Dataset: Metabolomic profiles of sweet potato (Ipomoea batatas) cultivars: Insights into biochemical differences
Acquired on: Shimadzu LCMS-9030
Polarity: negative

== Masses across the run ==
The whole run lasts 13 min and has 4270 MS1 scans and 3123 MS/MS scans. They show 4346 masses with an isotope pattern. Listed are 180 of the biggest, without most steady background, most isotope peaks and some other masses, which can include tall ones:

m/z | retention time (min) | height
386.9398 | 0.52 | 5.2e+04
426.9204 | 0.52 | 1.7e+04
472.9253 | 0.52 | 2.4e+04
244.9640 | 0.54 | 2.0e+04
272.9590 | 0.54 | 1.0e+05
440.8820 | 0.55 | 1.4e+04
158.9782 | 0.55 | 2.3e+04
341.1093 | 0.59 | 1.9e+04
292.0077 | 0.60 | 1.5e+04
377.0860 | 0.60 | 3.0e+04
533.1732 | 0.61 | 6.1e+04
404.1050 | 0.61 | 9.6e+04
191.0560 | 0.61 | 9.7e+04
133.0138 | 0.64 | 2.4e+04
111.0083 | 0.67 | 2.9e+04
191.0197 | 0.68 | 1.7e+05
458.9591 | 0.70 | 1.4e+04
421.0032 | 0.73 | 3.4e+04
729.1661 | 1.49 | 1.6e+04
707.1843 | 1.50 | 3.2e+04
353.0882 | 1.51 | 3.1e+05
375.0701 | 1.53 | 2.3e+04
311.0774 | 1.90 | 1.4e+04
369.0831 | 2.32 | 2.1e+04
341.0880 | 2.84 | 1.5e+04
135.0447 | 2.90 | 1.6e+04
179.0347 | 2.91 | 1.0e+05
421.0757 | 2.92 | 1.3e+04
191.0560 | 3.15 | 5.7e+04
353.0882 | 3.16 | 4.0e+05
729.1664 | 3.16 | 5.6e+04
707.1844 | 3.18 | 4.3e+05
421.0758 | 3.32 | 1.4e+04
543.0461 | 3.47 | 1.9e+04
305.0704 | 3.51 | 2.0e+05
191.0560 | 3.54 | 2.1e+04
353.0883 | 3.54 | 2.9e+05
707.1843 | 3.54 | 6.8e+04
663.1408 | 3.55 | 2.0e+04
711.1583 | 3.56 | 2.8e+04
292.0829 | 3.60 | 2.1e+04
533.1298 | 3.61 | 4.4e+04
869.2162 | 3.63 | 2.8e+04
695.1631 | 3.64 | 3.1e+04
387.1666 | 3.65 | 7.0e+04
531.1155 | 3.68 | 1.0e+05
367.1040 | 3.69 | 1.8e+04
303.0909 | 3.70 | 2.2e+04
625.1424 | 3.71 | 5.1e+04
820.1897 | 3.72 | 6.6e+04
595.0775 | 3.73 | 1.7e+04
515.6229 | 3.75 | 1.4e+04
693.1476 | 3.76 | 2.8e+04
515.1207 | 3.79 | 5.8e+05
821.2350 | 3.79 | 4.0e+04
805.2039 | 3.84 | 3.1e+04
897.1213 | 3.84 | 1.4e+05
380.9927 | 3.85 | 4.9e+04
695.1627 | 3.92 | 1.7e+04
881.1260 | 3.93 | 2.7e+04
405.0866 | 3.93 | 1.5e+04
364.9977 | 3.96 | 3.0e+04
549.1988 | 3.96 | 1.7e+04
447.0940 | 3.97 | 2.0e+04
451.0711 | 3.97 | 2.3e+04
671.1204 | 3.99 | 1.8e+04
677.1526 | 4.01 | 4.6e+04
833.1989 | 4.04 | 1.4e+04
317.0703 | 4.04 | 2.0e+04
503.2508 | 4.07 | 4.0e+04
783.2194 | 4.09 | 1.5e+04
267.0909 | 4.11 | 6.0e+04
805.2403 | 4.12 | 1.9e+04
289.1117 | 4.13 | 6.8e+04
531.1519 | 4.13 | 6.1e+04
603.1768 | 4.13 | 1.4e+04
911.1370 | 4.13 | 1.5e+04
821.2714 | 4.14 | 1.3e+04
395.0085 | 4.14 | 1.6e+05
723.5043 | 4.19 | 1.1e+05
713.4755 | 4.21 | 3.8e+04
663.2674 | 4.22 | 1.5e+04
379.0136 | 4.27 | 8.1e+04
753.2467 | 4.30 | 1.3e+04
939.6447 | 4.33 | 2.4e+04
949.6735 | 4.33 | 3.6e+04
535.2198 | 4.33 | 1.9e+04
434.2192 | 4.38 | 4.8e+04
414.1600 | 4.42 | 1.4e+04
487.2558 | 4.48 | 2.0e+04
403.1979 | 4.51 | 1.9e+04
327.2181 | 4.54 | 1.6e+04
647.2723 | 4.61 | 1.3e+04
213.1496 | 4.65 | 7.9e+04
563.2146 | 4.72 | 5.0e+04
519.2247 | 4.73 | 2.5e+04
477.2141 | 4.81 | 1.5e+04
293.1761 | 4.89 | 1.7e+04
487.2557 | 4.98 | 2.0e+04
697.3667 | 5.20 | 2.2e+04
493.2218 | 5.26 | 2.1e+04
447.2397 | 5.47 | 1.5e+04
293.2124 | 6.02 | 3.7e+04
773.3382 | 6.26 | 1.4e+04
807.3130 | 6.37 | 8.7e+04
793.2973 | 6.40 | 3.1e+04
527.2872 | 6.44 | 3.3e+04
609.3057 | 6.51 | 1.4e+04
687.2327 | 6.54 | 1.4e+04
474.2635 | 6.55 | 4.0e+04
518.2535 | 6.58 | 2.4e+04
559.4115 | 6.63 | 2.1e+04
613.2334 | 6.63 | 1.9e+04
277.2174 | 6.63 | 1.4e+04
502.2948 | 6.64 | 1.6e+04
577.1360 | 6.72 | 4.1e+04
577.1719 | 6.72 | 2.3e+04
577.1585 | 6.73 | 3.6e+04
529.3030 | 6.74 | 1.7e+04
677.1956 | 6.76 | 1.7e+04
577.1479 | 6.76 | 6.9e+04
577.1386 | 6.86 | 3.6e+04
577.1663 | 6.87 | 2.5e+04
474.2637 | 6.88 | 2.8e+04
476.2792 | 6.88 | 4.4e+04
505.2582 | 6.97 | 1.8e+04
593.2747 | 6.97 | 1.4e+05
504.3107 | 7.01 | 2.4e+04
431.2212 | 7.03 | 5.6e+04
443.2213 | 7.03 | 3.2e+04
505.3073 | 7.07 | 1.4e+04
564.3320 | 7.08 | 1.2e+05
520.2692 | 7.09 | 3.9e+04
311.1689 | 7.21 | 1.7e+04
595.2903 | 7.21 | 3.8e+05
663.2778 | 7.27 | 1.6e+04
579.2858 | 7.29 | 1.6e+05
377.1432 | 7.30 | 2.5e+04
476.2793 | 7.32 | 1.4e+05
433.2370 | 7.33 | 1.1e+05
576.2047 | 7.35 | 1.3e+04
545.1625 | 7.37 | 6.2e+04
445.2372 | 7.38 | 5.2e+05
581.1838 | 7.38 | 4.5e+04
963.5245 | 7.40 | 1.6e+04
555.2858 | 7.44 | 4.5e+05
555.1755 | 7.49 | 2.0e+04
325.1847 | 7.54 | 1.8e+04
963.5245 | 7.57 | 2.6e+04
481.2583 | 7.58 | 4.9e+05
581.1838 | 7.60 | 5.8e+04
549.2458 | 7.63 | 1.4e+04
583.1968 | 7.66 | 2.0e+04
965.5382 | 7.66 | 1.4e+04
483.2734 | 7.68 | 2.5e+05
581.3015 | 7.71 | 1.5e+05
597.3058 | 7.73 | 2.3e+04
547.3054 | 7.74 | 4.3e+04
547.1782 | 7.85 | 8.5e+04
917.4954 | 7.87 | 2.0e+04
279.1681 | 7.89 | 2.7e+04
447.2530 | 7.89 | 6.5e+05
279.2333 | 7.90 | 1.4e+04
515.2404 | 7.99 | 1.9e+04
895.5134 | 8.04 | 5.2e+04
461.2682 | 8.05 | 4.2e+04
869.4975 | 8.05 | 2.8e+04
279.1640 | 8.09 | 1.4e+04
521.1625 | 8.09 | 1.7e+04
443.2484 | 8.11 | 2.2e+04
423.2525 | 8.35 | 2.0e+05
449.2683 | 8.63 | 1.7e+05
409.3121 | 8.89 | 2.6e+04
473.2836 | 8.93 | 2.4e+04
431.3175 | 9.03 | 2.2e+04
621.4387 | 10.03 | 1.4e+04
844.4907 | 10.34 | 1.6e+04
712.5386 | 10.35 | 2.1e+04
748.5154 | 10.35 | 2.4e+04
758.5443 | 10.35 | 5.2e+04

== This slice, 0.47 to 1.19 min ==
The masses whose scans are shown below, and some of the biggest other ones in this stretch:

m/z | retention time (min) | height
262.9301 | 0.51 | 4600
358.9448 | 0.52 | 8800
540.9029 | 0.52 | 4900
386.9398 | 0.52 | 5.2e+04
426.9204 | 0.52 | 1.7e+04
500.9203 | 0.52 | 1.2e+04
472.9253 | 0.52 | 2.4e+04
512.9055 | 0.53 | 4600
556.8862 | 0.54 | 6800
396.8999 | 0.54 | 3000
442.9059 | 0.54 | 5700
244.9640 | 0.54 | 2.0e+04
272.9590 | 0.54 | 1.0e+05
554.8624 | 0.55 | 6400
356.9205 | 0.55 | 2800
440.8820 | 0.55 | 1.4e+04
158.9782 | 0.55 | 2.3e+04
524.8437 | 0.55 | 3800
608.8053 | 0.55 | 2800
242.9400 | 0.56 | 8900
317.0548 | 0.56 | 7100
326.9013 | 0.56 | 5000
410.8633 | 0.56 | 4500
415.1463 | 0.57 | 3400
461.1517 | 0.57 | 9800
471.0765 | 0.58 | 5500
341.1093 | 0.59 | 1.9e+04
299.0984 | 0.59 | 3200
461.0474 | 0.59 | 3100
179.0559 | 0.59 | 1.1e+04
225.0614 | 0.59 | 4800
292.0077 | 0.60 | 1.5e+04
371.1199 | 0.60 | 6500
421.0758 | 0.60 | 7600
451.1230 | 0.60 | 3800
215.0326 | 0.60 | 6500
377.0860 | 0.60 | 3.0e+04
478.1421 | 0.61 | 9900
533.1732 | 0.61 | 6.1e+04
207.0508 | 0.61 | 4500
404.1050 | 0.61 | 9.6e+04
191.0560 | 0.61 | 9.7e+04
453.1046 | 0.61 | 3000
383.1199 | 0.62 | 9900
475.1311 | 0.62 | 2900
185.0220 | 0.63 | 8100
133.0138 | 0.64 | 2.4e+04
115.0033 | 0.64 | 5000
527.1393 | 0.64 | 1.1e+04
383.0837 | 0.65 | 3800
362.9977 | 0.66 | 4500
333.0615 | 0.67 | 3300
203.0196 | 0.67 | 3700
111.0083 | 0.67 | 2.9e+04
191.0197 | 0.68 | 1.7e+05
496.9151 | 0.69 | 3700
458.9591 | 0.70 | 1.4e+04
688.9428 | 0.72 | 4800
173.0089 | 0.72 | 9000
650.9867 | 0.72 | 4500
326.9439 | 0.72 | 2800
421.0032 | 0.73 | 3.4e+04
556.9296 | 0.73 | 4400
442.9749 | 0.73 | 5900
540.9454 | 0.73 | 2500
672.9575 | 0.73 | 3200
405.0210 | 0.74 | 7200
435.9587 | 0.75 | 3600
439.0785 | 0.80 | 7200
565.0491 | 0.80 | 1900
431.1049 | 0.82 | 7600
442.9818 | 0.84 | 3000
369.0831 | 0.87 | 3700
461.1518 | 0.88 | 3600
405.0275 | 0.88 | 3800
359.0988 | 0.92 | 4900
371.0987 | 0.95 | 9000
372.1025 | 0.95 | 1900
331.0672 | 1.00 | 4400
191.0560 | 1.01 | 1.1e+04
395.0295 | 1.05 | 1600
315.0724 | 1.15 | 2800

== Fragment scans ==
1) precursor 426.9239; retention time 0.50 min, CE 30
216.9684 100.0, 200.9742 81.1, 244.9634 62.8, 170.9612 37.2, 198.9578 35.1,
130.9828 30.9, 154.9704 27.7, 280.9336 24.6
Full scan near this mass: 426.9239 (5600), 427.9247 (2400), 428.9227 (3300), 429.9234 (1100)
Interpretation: Reads as inorganic or metal-containing ion.

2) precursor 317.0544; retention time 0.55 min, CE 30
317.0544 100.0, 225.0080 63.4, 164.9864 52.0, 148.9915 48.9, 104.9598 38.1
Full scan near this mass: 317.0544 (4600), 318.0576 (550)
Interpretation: C9H17O10S-; most likely C9H18O10S as [M-H]-. No structure assigned. A better scan would help confirm this.
Assigned peaks: 317.0544 C9H17O10S- (precursor); 225.0080 C6H9O7S- (C3H8O3 lost); 164.9864 C4H5O5S-; 148.9915 C4H5O4S-

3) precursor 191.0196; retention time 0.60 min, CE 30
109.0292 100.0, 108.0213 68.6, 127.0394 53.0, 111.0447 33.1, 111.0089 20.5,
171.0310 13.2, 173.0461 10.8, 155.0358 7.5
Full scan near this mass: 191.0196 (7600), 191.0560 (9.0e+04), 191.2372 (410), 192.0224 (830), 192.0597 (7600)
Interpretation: Tentative composition C6H7O7-. The spectrum may be mixed.

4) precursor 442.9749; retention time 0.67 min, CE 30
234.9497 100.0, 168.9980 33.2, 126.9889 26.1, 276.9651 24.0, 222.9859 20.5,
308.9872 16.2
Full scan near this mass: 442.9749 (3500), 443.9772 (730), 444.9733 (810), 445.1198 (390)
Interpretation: Reads as inorganic or metal-containing ion. A better scan would help confirm this.

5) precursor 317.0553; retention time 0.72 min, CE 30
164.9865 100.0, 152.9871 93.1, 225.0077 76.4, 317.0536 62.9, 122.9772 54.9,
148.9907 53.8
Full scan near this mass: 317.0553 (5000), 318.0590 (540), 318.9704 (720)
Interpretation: C9H17O10S-; most likely C9H18O10S as [M-H]-. No structure assigned.
Structure candidates for C9H18O10S [M-H]-, most likely first: 35% O=S(=O)(O)CC1OC(OCC(O)CO)C(O)C(O)C1O; 25% O=S(=O)(O)CC1OC(OC(CO)CO)C(O)C(O)C1O; 40% not listed
Assigned peaks: 317.0536 C9H17O10S- (precursor); 225.0077 C6H9O7S- (C3H8O3 lost); 164.9865 C4H5O5S-; 152.9871 C3H5O5S-; 148.9907 C4H5O4S-

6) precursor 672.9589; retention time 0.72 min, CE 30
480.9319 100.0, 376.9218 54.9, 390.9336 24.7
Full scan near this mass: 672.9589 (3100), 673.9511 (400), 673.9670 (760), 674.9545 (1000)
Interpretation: Reads as inorganic or metal-containing ion.

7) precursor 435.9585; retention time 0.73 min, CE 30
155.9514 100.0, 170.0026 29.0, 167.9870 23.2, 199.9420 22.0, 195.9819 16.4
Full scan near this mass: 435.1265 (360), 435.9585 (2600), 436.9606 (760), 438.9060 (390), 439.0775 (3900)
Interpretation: Reads as inorganic or metal-containing ion.

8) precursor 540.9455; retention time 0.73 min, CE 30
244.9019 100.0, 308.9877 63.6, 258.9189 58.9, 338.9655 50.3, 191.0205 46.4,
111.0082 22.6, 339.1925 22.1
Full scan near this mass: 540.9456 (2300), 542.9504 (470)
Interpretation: Reads as inorganic or metal-containing ion.

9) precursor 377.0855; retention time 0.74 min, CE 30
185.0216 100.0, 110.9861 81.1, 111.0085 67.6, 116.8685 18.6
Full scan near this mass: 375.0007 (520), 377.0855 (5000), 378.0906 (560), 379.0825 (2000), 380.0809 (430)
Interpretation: Tentative composition C11H22O12P-.
Assigned peaks: 185.0216 C4H10O6P-; 111.0085 C5H3O3-; 110.9861 CH4O4P-

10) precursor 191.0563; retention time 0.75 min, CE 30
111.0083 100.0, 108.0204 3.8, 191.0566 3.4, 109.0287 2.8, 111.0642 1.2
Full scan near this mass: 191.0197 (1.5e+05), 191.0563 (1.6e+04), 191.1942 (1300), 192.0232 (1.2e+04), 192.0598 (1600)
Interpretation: Tentatively Quinic acid, O=C(O)C1(O)CC(O)C(O)C(O)C1 (C7H12O6, [M-H]-). The spectrum may be mixed.
Structure candidates for C7H12O6 [M-H]-, most likely first: 56% Quinic acid, O=C(O)C1(O)CC(O)C(O)C(O)C1; 44% not listed
Assigned peaks: 191.0566 C7H11O6- (precursor); 111.0083 C5H3O3-

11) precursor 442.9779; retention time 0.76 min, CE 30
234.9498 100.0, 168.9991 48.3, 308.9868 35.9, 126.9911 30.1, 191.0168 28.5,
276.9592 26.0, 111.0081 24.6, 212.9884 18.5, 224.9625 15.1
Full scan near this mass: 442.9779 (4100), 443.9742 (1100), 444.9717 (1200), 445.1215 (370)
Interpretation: Reads as inorganic or metal-containing ion. A better scan would help confirm this.

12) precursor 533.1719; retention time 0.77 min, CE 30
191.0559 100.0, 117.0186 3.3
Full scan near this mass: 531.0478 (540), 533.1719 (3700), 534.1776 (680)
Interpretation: Tentative composition C19H33O17-. A better scan would help confirm this.
Assigned peaks: 191.0559 C7H11O6-

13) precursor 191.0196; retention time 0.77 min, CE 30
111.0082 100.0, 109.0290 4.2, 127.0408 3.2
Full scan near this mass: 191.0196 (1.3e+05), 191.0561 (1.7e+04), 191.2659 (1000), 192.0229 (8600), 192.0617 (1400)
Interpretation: [M-H]- of C6H8O7; a weak lead is Citric acid, O=C(O)CC(O)(CC(=O)O)C(=O)O or something close to it.
Structure candidates for C6H8O7 [M-H]-, most likely first: 48% Citric acid, O=C(O)CC(O)(CC(=O)O)C(=O)O; 7% Glucaro-1,4-lactone, O=C1OC(C(O)C(=O)O)C(O)C1O; 3% Isocitric acid, O=C(O)CC(C(=O)O)C(O)C(=O)O; 42% not listed
Assigned peaks: 111.0082 C5H3O3- (CH4O4 lost)

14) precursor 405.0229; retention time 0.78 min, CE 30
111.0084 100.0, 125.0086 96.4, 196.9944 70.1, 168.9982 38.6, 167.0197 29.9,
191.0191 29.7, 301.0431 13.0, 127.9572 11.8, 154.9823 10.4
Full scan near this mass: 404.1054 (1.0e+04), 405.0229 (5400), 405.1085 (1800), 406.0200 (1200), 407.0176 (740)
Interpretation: Small ions: 111.0084 C5H3O3-. Candidate ion formulas, none certain: C8H15N4O11P2-, score 0.17.

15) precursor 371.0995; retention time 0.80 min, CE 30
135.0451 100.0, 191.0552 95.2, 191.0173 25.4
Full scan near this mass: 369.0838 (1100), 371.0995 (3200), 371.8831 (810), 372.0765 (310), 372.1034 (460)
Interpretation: C16H19O10-; most likely C16H20O10 as [M-H]-. No structure assigned.
Structure candidates for C16H20O10 [M-H]-, most likely first: 25% O=C(CC(O)c1ccc(O)c(O)c1)OC1CC(O)(C(=O)O)CC(O)C1O; 3% O=C(O)C(Cc1ccc(O)c(O)c1)OC1CC(O)(C(=O)O)CC(O)C1O; 72% not listed
Assigned peaks: 191.0552 C7H11O6-; 135.0451 C8H7O2-

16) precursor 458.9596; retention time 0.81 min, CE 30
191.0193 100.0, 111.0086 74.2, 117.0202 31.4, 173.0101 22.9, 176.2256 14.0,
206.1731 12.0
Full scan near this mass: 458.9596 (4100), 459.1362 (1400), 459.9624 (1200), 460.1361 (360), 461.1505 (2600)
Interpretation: Small ions: 111.0086 C5H3O3-.

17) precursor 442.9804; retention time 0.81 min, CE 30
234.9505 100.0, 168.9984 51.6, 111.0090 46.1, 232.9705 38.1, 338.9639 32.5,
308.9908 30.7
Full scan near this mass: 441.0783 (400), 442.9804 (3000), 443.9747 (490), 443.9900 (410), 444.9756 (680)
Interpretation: Reads as inorganic or metal-containing ion. A better scan would help confirm this.

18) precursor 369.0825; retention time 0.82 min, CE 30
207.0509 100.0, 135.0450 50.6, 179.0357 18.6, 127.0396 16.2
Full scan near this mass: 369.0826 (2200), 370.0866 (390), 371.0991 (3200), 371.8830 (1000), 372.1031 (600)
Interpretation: C16H17O10-; most likely C16H18O10 as [M-H]-. No structure assigned.
Structure candidates for C16H18O10 [M-H]-, most likely first: 21% O=C(C=Cc1ccc(O)c(O)c1)OC1CC(O)(C(=O)O)C(O)C(O)C1O; 9% O=C(C=Cc1ccc(O)c(O)c1)OC1C(O)C(O)CC(O)(C(=O)O)C1O (in silico); 70% not listed
Assigned peaks: 207.0509 C7H11O7-; 179.0357 C9H7O4-; 135.0450 C8H7O2-; 127.0396 C6H7O3-

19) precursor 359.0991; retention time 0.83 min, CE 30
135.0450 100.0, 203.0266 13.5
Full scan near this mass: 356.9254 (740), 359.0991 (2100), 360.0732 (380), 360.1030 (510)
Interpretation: Tentative composition C15H19O10-. A better scan would help confirm this.
Assigned peaks: 135.0450 C8H7O2-

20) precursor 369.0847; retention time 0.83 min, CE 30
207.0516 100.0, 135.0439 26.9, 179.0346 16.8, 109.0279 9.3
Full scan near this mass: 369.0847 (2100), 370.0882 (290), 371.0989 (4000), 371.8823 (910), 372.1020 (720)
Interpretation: C16H17O10-; most likely C16H18O10 as [M-H]-. No structure assigned.
Structure candidates for C16H18O10 [M-H]-, most likely first: 21% O=C(C=Cc1ccc(O)c(O)c1)OC1CC(O)(C(=O)O)C(O)C(O)C1O; 9% O=C(C=Cc1ccc(O)c(O)c1)OC1C(O)C(O)CC(O)(C(=O)O)C1O (in silico); 70% not listed
Assigned peaks: 207.0516 C7H11O7-; 179.0346 C9H7O4-

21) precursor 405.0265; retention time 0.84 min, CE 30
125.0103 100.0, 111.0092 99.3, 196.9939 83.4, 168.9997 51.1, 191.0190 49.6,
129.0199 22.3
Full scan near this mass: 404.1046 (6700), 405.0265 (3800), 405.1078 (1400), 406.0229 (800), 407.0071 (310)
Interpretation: Small ions: 129.0199 C5H5O4-, 111.0092 C5H3O3-.

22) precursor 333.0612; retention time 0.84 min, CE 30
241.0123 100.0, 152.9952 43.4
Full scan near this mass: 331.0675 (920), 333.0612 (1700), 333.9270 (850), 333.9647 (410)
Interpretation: Tentative composition C9H18O11P-. A better scan would help confirm this.
Structure candidates for C9H19O11P [M-H]-, most likely first: 34% Glycerylphosphoinositol, O=P(O)(OCC(O)CO)OC1C(O)C(O)C(O)C(O)C1O; 66% not listed
Assigned peaks: 241.0123 C6H10O8P- (C3H8O3 lost); 152.9952 C3H6O5P-

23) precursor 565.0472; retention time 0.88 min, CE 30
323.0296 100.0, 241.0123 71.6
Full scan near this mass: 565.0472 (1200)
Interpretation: Tentative composition C15H23N2O17P2-. Likely class: Pyrimidine nucleotides. A better scan would help confirm this.
Assigned peaks: 241.0123 C6H10O8P-

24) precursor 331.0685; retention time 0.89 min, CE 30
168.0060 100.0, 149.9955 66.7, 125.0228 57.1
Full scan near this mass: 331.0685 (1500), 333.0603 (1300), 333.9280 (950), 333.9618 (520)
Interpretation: C13H15O10-; most likely C13H16O10 as [M-H]-. No structure assigned.
Assigned peaks: 168.0060 C7H4O5-•

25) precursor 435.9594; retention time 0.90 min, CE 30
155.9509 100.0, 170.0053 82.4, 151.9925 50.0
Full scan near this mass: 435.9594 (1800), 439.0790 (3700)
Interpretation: Reads as inorganic or metal-containing ion. A better scan would help confirm this.

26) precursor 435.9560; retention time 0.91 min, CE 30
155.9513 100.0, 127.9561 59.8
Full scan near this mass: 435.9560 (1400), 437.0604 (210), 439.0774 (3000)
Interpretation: Reads as inorganic or metal-containing ion. A better scan would help confirm this.

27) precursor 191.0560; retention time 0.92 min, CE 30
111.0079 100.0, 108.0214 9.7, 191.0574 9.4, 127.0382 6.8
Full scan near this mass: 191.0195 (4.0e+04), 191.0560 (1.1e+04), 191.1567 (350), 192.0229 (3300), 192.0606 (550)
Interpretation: [M-H]- of C7H12O6; a weak lead is Quinic acid, O=C(O)C1(O)CC(O)C(O)C(O)C1 or something close to it. The spectrum may be mixed.
Structure candidates for C7H12O6 [M-H]-, most likely first: 28% Quinic acid, O=C(O)C1(O)CC(O)C(O)C(O)C1; 72% not listed
Assigned peaks: 191.0574 C7H11O6- (precursor); 111.0079 C5H3O3-

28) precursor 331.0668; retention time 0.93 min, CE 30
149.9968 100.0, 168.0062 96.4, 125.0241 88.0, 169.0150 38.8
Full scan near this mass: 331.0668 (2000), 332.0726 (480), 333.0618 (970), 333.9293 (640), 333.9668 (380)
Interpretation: C13H15O10-; most likely C13H16O10 as [M-H]-. No structure assigned.
Assigned peaks: 169.0150 C7H5O5-; 168.0062 C7H4O5-•; 125.0241 C6H5O3-

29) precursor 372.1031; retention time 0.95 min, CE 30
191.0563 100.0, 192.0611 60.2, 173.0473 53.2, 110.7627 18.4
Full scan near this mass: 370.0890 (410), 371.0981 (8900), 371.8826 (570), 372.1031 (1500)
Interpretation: Composition C16H19O10-; not identified further. What was isolated is the M+1 isotope of that ion.

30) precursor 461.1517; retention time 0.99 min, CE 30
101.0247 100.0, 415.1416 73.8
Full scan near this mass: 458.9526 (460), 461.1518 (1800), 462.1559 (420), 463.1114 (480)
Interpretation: Composition C16H29O15-; not identified further. A better scan would help confirm this.
Assigned peaks: 101.0247 C4H5O3-

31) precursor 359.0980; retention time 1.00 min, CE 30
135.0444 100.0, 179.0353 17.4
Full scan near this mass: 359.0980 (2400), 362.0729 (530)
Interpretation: C15H19O10-; most likely C15H20O10 as [M-H]-. No structure assigned.
Assigned peaks: 179.0353 C9H7O4-; 135.0444 C8H7O2-

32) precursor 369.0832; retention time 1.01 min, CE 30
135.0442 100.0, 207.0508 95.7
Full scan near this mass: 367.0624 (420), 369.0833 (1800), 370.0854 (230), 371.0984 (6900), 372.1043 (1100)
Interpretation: C16H17O10-; most likely C16H18O10 as [M-H]-. No structure assigned.
Structure candidates for C16H18O10 [M-H]-, most likely first: 21% O=C(C=Cc1ccc(O)c(O)c1)OC1CC(O)(C(=O)O)C(O)C(O)C1O; 9% O=C(C=Cc1ccc(O)c(O)c1)OC1C(O)C(O)CC(O)(C(=O)O)C1O (in silico); 70% not listed
Assigned peaks: 207.0508 C7H11O7-; 135.0442 C8H7O2-

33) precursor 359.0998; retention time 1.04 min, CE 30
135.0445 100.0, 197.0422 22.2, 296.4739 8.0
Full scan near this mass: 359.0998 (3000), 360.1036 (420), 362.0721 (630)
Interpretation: Tentative composition C15H19O10-.
Assigned peaks: 135.0445 C8H7O2-

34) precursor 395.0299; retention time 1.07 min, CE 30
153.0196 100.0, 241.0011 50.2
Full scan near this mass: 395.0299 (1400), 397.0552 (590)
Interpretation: Composition C13H15O12S-; not identified further.
Assigned peaks: 241.0011 C6H9O8S-; 153.0196 C7H5O4-

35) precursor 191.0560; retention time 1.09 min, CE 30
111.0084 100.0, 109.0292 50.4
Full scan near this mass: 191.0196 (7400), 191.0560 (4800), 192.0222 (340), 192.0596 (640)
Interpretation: Tentatively Quinic acid, O=C(O)C1(O)CC(O)C(O)C(O)C1 (C7H12O6, [M-H]-). The spectrum may be mixed.
Structure candidates for C7H12O6 [M-H]-, most likely first: 56% Quinic acid, O=C(O)C1(O)CC(O)C(O)C(O)C1; 44% not listed
Assigned peaks: 111.0084 C5H3O3-; 109.0292 C6H5O2-

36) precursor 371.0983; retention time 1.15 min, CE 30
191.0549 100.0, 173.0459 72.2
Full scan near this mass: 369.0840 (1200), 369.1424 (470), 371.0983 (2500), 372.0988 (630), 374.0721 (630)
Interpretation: Composition C16H19O10-; not identified further. A better scan would help confirm this.

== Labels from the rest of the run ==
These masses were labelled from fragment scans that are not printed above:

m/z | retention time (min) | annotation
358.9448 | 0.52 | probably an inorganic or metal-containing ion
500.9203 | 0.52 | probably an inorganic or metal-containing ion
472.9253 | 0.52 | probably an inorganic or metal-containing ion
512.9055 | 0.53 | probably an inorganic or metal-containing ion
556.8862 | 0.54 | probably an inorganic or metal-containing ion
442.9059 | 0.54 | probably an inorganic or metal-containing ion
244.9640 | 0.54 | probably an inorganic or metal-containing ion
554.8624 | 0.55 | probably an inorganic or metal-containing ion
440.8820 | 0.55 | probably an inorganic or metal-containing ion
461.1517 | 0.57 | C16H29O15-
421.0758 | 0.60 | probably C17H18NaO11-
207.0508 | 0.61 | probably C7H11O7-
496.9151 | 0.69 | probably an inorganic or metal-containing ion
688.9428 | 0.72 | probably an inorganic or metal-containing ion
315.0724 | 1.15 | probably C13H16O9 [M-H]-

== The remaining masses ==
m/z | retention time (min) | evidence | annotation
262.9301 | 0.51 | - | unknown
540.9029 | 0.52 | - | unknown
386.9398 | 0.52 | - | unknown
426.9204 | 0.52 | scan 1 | probably an inorganic or metal-containing ion
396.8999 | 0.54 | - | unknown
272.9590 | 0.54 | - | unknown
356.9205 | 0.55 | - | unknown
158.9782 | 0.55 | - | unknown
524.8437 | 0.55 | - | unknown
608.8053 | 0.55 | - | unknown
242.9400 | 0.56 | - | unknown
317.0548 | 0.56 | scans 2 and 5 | probably C9H18O10S [M-H]-
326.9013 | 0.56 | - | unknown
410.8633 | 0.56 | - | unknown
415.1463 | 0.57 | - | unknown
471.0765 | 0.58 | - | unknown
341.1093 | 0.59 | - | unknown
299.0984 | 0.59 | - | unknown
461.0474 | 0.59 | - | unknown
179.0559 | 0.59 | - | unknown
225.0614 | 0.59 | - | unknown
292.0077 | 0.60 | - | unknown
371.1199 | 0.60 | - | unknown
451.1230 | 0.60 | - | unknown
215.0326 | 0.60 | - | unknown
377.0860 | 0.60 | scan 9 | tentatively C11H22O12P-
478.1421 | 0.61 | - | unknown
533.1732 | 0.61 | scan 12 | tentatively C19H33O17-
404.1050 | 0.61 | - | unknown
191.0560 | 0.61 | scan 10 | tentatively Quinic acid, C7H12O6 [M-H]- (the spectrum may be mixed)
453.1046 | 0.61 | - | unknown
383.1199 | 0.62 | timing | probably [2M-H]- of the molecule that gives 191.0560 (tentatively Quinic acid)
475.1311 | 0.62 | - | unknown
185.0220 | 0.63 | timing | probably an in-source fragment of the molecule that gives 377.0860 (tentatively C11H22O12P-)
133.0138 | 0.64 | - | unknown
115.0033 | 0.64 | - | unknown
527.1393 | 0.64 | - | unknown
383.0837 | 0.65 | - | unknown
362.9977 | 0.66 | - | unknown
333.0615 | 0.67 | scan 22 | tentatively C9H18O11P-
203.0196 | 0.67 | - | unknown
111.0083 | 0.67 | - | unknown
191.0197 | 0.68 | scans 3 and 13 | tentatively Citric acid or an isomer, C6H8O7 [M-H]-
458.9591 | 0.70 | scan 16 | unknown
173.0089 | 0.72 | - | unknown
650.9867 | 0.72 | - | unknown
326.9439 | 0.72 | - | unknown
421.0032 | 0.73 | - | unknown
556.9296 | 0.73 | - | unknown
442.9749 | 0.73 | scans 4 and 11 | probably an inorganic or metal-containing ion
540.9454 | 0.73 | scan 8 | probably an inorganic or metal-containing ion
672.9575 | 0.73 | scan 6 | probably an inorganic or metal-containing ion
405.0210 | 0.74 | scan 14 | unknown
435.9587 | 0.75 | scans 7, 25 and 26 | probably an inorganic or metal-containing ion
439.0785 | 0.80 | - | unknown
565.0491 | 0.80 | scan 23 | tentatively C15H23N2O17P2-
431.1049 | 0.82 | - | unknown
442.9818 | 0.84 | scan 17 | probably an inorganic or metal-containing ion
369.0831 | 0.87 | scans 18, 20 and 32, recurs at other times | probably C16H18O10 [M-H]- (perhaps background, or a peak's tail)
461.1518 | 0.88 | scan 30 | probably C16H29O15-
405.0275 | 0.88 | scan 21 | unknown
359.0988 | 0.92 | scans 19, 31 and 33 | probably C15H20O10 [M-H]-
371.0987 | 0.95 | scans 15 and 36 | probably C16H20O10 [M-H]-
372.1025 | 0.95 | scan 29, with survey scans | probably an isotope peak of 371.0987
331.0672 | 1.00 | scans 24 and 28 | probably C13H16O10 [M-H]-
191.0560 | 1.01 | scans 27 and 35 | tentatively Quinic acid or an isomer, C7H12O6 [M-H]- (the spectrum may be mixed)
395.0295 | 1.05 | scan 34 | C13H15O12S-

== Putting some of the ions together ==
- At 0.61 min, 2 masses probably come from one molecule, tentatively Quinic acid (C7H12O6): 191.0560 [M-H]- and 383.1199 [2M-H]-.